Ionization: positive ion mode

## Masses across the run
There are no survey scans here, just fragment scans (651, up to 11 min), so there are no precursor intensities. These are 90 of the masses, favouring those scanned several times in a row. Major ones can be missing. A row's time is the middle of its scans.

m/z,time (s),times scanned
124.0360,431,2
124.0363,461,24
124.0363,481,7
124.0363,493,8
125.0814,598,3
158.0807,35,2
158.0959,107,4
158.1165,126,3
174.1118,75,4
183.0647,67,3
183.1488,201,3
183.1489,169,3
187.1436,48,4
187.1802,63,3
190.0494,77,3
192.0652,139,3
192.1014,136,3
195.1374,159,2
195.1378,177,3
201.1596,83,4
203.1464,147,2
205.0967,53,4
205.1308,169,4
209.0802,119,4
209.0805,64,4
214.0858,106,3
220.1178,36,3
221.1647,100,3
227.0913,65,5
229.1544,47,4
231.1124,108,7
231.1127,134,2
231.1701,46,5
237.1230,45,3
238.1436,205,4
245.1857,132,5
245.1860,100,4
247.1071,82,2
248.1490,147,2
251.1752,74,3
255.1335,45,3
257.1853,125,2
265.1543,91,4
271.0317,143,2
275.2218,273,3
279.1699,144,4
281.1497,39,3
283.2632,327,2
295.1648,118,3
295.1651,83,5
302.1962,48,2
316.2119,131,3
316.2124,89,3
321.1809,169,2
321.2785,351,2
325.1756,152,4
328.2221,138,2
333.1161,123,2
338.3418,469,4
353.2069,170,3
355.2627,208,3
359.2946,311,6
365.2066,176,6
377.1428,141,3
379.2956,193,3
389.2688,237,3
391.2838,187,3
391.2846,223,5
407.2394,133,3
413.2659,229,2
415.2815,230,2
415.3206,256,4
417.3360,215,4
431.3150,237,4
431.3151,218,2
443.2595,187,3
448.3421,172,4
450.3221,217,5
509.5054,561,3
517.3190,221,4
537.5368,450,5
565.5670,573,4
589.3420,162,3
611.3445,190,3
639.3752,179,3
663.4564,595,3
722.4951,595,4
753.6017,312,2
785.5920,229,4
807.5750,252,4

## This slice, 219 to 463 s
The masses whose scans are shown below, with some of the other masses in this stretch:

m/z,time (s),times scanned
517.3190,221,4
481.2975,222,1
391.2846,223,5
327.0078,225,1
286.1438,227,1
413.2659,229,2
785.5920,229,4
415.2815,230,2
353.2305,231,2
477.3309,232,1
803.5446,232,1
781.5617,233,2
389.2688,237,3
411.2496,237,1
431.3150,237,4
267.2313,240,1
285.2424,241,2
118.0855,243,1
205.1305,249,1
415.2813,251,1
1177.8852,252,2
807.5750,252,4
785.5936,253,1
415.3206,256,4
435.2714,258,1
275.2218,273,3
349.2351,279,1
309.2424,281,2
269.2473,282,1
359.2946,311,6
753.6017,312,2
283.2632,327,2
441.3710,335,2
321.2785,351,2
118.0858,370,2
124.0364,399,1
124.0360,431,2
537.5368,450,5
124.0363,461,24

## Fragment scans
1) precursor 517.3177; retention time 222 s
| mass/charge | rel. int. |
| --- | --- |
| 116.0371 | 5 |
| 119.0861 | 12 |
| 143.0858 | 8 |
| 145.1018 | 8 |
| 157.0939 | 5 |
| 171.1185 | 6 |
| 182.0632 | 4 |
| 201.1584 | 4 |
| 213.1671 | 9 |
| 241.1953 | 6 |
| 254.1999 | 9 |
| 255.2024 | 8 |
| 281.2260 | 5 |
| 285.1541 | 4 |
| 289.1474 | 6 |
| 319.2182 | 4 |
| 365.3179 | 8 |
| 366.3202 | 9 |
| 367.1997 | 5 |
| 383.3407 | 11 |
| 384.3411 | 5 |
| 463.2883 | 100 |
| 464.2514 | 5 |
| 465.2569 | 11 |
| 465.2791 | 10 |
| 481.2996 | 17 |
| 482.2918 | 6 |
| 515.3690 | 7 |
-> Tentative composition C27H49O7S+. Class: Steroids and steroid derivatives.
Assigned peaks:
- 119.0861 C9H11+
- 143.0858 C11H11+
- 145.1018 C11H13+
- 213.1671 C13H25S+
- 241.1953 C18H25+
- 281.2260 C21H29+
- 289.1474 C14H25O4S+
- 463.2883 C27H43O4S+
- 481.2996 C27H45O5S+

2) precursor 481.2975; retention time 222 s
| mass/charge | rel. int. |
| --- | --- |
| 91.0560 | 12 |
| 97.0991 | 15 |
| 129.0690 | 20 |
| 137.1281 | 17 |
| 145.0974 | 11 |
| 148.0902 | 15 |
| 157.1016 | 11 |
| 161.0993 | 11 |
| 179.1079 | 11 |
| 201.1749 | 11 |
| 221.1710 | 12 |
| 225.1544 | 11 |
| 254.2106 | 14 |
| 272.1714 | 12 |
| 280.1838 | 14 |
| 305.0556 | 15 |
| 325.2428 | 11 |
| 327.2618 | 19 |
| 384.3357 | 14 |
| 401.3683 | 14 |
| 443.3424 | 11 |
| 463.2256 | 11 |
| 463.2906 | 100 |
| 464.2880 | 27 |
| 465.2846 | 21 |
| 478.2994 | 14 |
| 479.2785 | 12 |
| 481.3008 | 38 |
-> Low-mass fragments fit 157.1016 C12H13+, 129.0690 C10H9+.

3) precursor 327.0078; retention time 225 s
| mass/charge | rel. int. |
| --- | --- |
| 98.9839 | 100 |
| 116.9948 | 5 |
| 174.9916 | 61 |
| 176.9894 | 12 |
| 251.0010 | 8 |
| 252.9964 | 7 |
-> Tentative composition C9H19Cl3O4P+. The call may need more than this one scan.

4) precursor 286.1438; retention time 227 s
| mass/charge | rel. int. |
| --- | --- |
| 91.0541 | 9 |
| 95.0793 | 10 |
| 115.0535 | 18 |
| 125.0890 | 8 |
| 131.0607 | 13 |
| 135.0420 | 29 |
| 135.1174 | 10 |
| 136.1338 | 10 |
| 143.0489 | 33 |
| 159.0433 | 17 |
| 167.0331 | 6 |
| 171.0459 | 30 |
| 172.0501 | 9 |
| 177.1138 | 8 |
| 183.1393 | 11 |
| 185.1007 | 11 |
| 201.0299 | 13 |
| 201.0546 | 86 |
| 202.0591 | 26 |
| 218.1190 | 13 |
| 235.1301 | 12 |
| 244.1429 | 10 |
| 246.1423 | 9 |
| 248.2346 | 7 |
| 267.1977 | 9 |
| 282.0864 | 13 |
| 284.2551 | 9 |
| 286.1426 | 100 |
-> The ion is C17H20NO3+.

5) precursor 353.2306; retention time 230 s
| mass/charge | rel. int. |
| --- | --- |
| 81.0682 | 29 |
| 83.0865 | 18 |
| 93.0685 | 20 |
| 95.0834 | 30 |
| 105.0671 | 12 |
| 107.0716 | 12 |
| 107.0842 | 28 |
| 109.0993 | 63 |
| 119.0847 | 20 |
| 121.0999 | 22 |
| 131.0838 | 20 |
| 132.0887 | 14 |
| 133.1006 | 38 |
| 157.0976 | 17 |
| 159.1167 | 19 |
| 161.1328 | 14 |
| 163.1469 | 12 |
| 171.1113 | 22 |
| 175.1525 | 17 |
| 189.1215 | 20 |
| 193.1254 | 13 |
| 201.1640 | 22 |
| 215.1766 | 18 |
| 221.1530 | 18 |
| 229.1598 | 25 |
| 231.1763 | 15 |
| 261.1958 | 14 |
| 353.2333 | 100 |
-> Low-mass fragments fit 163.1469 C12H19+, 161.1328 C12H17+, 159.1167 C12H15+, 133.1006 C10H13+, 119.0847 C9H11+.

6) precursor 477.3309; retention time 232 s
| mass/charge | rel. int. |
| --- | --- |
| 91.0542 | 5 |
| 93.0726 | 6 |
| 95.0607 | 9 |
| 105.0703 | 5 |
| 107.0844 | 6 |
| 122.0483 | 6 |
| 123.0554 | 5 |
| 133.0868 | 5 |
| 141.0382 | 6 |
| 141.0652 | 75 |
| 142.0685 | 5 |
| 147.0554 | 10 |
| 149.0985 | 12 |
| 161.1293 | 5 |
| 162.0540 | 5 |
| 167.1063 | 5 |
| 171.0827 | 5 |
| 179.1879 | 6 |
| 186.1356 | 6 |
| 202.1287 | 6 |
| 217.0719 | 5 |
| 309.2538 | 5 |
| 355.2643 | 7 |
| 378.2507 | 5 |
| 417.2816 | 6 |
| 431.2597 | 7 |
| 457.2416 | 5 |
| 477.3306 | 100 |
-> Tentative composition C27H45N2O5+.
Assigned peaks:
- 91.0542 C7H7+
- 95.0607 C5H7N2+
- 105.0703 C8H9+
- 107.0844 C8H11+
- 123.0554 C6H7N2O+
- 141.0652 C6H9N2O2+
- 147.0554 C8H7N2O+
- 162.0540 C9H8NO2+
- 167.1063 C10H15O2+
- 309.2538 C18H33N2O2+
- 477.3306 C27H45N2O5+ (precursor)

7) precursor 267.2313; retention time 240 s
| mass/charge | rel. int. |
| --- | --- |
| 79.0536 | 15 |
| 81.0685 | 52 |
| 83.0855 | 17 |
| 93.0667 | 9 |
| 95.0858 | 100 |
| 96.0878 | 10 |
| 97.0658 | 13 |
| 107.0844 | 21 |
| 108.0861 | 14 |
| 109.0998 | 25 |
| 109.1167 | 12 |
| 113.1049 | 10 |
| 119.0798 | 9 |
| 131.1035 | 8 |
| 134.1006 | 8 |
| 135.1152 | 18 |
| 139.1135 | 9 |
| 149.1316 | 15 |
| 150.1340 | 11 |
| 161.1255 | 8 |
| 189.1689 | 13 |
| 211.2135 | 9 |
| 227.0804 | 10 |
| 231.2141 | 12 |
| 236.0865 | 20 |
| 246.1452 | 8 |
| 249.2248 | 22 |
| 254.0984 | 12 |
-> The ion is C17H31O2+.

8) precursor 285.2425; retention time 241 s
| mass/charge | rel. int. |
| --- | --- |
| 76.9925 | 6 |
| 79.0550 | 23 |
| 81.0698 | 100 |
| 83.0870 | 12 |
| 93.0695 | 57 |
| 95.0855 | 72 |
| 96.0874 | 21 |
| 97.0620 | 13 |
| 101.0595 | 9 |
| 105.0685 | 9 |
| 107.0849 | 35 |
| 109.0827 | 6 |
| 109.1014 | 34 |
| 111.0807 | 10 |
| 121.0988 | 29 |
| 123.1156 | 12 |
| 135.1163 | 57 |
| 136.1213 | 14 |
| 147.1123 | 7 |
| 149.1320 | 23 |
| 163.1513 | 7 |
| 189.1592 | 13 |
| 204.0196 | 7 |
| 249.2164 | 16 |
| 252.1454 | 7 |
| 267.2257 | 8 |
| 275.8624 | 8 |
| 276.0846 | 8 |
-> The ion is C17H33O3+.
Assigned peaks:
- 79.0550 C6H7+
- 81.0698 C6H9+
- 93.0695 C7H9+
- 95.0855 C7H11+
- 101.0595 C5H9O2+
- 107.0849 C8H11+
- 109.1014 C8H13+
- 111.0807 C7H11O+
- 123.1156 C9H15+
- 135.1163 C10H15+
- 149.1320 C11H17+

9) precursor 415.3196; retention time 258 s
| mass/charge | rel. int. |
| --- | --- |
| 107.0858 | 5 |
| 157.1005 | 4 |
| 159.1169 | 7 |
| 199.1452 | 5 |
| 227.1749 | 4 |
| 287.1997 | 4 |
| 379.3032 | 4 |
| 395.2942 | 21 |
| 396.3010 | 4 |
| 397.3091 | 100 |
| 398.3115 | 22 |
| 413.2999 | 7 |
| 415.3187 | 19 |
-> The ion is C27H43O3+. Class: Steroids and steroid derivatives.
Assigned peaks:
- 107.0858 C8H11+
- 157.1005 C12H13+
- 159.1169 C12H15+
- 287.1997 C19H27O2+
- 397.3091 C27H41O2+
- 415.3187 C27H43O3+ (precursor)

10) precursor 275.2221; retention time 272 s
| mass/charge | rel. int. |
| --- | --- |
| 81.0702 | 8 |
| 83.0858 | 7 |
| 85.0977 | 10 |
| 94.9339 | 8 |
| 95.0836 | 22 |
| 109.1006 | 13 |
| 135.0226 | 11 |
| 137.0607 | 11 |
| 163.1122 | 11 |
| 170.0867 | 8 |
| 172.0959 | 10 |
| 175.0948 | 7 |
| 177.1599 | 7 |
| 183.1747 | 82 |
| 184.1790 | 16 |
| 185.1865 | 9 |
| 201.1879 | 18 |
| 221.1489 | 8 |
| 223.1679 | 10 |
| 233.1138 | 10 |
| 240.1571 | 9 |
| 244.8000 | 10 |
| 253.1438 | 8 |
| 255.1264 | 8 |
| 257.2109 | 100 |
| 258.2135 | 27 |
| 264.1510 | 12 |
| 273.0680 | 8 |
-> Likely the lipid MG 12:0 (C15H30O4, [M+H]+). A better scan would help confirm this.
Assigned peaks:
- 81.0702 C6H9+
- 83.0858 C6H11+
- 109.1006 C8H13+
- 183.1747 C12H23O+
- 223.1679 C14H23O2+
- 257.2109 C15H29O3+

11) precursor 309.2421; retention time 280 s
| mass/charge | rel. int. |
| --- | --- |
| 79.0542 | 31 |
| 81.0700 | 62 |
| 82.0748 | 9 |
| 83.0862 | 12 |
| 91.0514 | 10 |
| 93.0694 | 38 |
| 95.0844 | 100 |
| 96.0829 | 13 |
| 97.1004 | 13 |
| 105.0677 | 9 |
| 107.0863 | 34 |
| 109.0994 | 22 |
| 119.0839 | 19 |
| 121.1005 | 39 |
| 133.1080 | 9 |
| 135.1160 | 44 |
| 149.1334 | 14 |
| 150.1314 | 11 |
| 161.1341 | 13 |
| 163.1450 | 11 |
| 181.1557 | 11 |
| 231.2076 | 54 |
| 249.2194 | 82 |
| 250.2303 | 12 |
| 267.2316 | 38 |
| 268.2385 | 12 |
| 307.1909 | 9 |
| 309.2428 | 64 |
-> The ion is C19H33O3+.
Assigned peaks:
- 79.0542 C6H7+
- 81.0700 C6H9+
- 83.0862 C6H11+
- 93.0694 C7H9+
- 95.0844 C7H11+
- 97.1004 C7H13+
- 107.0863 C8H11+
- 121.1005 C9H13+
- 135.1160 C10H15+
- 249.2194 C17H29O+
- 267.2316 C17H31O2+

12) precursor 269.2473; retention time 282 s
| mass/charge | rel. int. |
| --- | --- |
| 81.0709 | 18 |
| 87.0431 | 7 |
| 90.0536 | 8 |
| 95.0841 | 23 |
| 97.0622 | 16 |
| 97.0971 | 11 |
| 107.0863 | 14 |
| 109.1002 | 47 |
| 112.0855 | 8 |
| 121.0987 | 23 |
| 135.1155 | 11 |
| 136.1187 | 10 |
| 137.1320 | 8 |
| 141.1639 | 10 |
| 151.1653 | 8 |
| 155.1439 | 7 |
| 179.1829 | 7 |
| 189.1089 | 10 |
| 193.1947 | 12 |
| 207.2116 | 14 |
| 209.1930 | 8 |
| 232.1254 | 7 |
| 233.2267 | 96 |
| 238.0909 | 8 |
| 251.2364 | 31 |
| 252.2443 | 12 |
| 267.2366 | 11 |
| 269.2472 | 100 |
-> The ion is C17H33O2+.
Ranked candidates for C17H32O2 [M+H]+:
- 5-tridecyloxolan-2-one, CCCCCCCCCCCCCC1CCC(=O)O1 (0.17)
- none of these (0.83)
Assigned peaks:
- 87.0431 C4H7O2+
- 109.1002 C8H13+
- 137.1320 C10H17+
- 141.1639 C10H21+
- 193.1947 C14H25+
- 233.2267 C17H29+
- 251.2364 C17H31O+
- 269.2472 C17H33O2+ (precursor)

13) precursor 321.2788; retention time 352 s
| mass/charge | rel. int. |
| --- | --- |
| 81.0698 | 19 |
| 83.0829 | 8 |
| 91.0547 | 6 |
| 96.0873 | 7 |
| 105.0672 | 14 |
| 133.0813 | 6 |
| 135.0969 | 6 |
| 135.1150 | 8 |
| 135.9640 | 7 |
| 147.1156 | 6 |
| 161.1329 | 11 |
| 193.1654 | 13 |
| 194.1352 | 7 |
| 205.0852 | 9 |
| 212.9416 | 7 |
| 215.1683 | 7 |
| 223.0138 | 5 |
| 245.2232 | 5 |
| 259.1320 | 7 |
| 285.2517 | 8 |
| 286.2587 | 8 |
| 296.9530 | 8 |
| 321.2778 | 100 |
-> Ion C21H37O2+, likely [M+H]+ of C21H36O2; structure open.

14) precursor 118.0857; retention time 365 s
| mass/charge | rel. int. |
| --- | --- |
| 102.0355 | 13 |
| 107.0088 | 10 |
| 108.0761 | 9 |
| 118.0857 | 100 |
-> Tentative composition C5H12NO2+.

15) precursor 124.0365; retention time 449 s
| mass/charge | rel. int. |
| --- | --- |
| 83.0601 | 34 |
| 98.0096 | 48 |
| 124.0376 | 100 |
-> Tentative composition C4H7NNaO2+. A better scan would help confirm this.

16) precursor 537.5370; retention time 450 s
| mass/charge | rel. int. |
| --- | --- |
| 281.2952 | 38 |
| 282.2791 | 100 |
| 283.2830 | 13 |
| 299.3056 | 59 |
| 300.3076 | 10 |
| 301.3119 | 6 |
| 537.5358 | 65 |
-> [M+H]+ of C34H68N2O2; a weak lead is N-[2-(hexadecanoylamino)ethyl]hexadecanamide, CCCCCCCCCCCCCCCC(=O)NCCNC(=O)CCCCCCCCCCCCCCC or something close to it. Class: Fatty Acyls.
Assigned peaks:
- 281.2952 C18H37N2+
- 282.2791 C18H36NO+
- 299.3056 C18H39N2O+
- 537.5358 C34H69N2O2+ (precursor)

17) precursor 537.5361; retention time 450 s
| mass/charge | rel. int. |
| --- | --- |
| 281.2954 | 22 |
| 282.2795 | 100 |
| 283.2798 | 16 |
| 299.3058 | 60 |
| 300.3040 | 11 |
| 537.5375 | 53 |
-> [M+H]+ of C34H68N2O2; a weak lead is N-[2-(hexadecanoylamino)ethyl]hexadecanamide, CCCCCCCCCCCCCCCC(=O)NCCNC(=O)CCCCCCCCCCCCCCC or something close to it. Class: Fatty Acyls. A better scan would help confirm this.
Assigned peaks:
- 281.2954 C18H37N2+
- 282.2795 C18H36NO+
- 299.3058 C18H39N2O+
- 537.5375 C34H69N2O2+ (precursor)

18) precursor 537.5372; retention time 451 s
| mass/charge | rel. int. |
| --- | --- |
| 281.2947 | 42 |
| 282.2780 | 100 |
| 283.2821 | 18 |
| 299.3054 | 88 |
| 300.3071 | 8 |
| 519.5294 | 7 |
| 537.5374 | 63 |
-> [M+H]+ of C34H68N2O2; a weak lead is N-[2-(hexadecanoylamino)ethyl]hexadecanamide, CCCCCCCCCCCCCCCC(=O)NCCNC(=O)CCCCCCCCCCCCCCC or something close to it. Class: Fatty Acyls.
Assigned peaks:
- 281.2947 C18H37N2+
- 282.2780 C18H36NO+
- 299.3054 C18H39N2O+
- 537.5374 C34H69N2O2+ (precursor)

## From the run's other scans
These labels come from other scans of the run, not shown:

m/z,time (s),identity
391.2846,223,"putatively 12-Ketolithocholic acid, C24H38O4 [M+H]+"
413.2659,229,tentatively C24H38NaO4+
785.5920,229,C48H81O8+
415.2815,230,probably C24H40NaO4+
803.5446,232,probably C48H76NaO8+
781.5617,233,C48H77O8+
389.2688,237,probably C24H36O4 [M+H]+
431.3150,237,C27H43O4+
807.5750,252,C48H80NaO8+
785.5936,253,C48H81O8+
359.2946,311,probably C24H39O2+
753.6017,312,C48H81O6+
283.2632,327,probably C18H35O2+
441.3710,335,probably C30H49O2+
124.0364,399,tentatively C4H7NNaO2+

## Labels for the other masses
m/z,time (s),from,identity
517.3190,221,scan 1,tentatively C27H49O7S+
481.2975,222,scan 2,no label
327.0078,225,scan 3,tentatively C9H19Cl3O4P+
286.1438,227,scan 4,probably C17H20NO3+
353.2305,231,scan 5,no label
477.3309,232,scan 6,tentatively C27H45N2O5+
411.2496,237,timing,probably [M+Na]+ of the molecule that gives 389.2688 (C24H36O4)
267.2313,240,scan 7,probably C17H31O2+
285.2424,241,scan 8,C17H33O3+
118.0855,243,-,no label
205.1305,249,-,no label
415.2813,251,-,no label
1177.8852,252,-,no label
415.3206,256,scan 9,C27H43O3+
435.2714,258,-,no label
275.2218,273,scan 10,"likely MG 12:0, C15H30O4 [M+H]+"
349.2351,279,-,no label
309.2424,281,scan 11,C19H33O3+
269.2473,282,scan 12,C17H33O2+
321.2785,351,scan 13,probably C21H36O2 [M+H]+
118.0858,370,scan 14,tentatively C5H12NO2+
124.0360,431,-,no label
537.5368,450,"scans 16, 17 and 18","tentatively N-[2-(hexadecanoylamino)ethyl]hexadecanamide or an isomer, C34H68N2O2 [M+H]+, usually a lab contaminant"
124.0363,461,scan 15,tentatively C4H7NNaO2+

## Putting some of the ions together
- At 237 s, 2 masses probably come from one molecule, C24H36O4: 389.2688 [M+H]+ and 411.2496 [M+Na]+.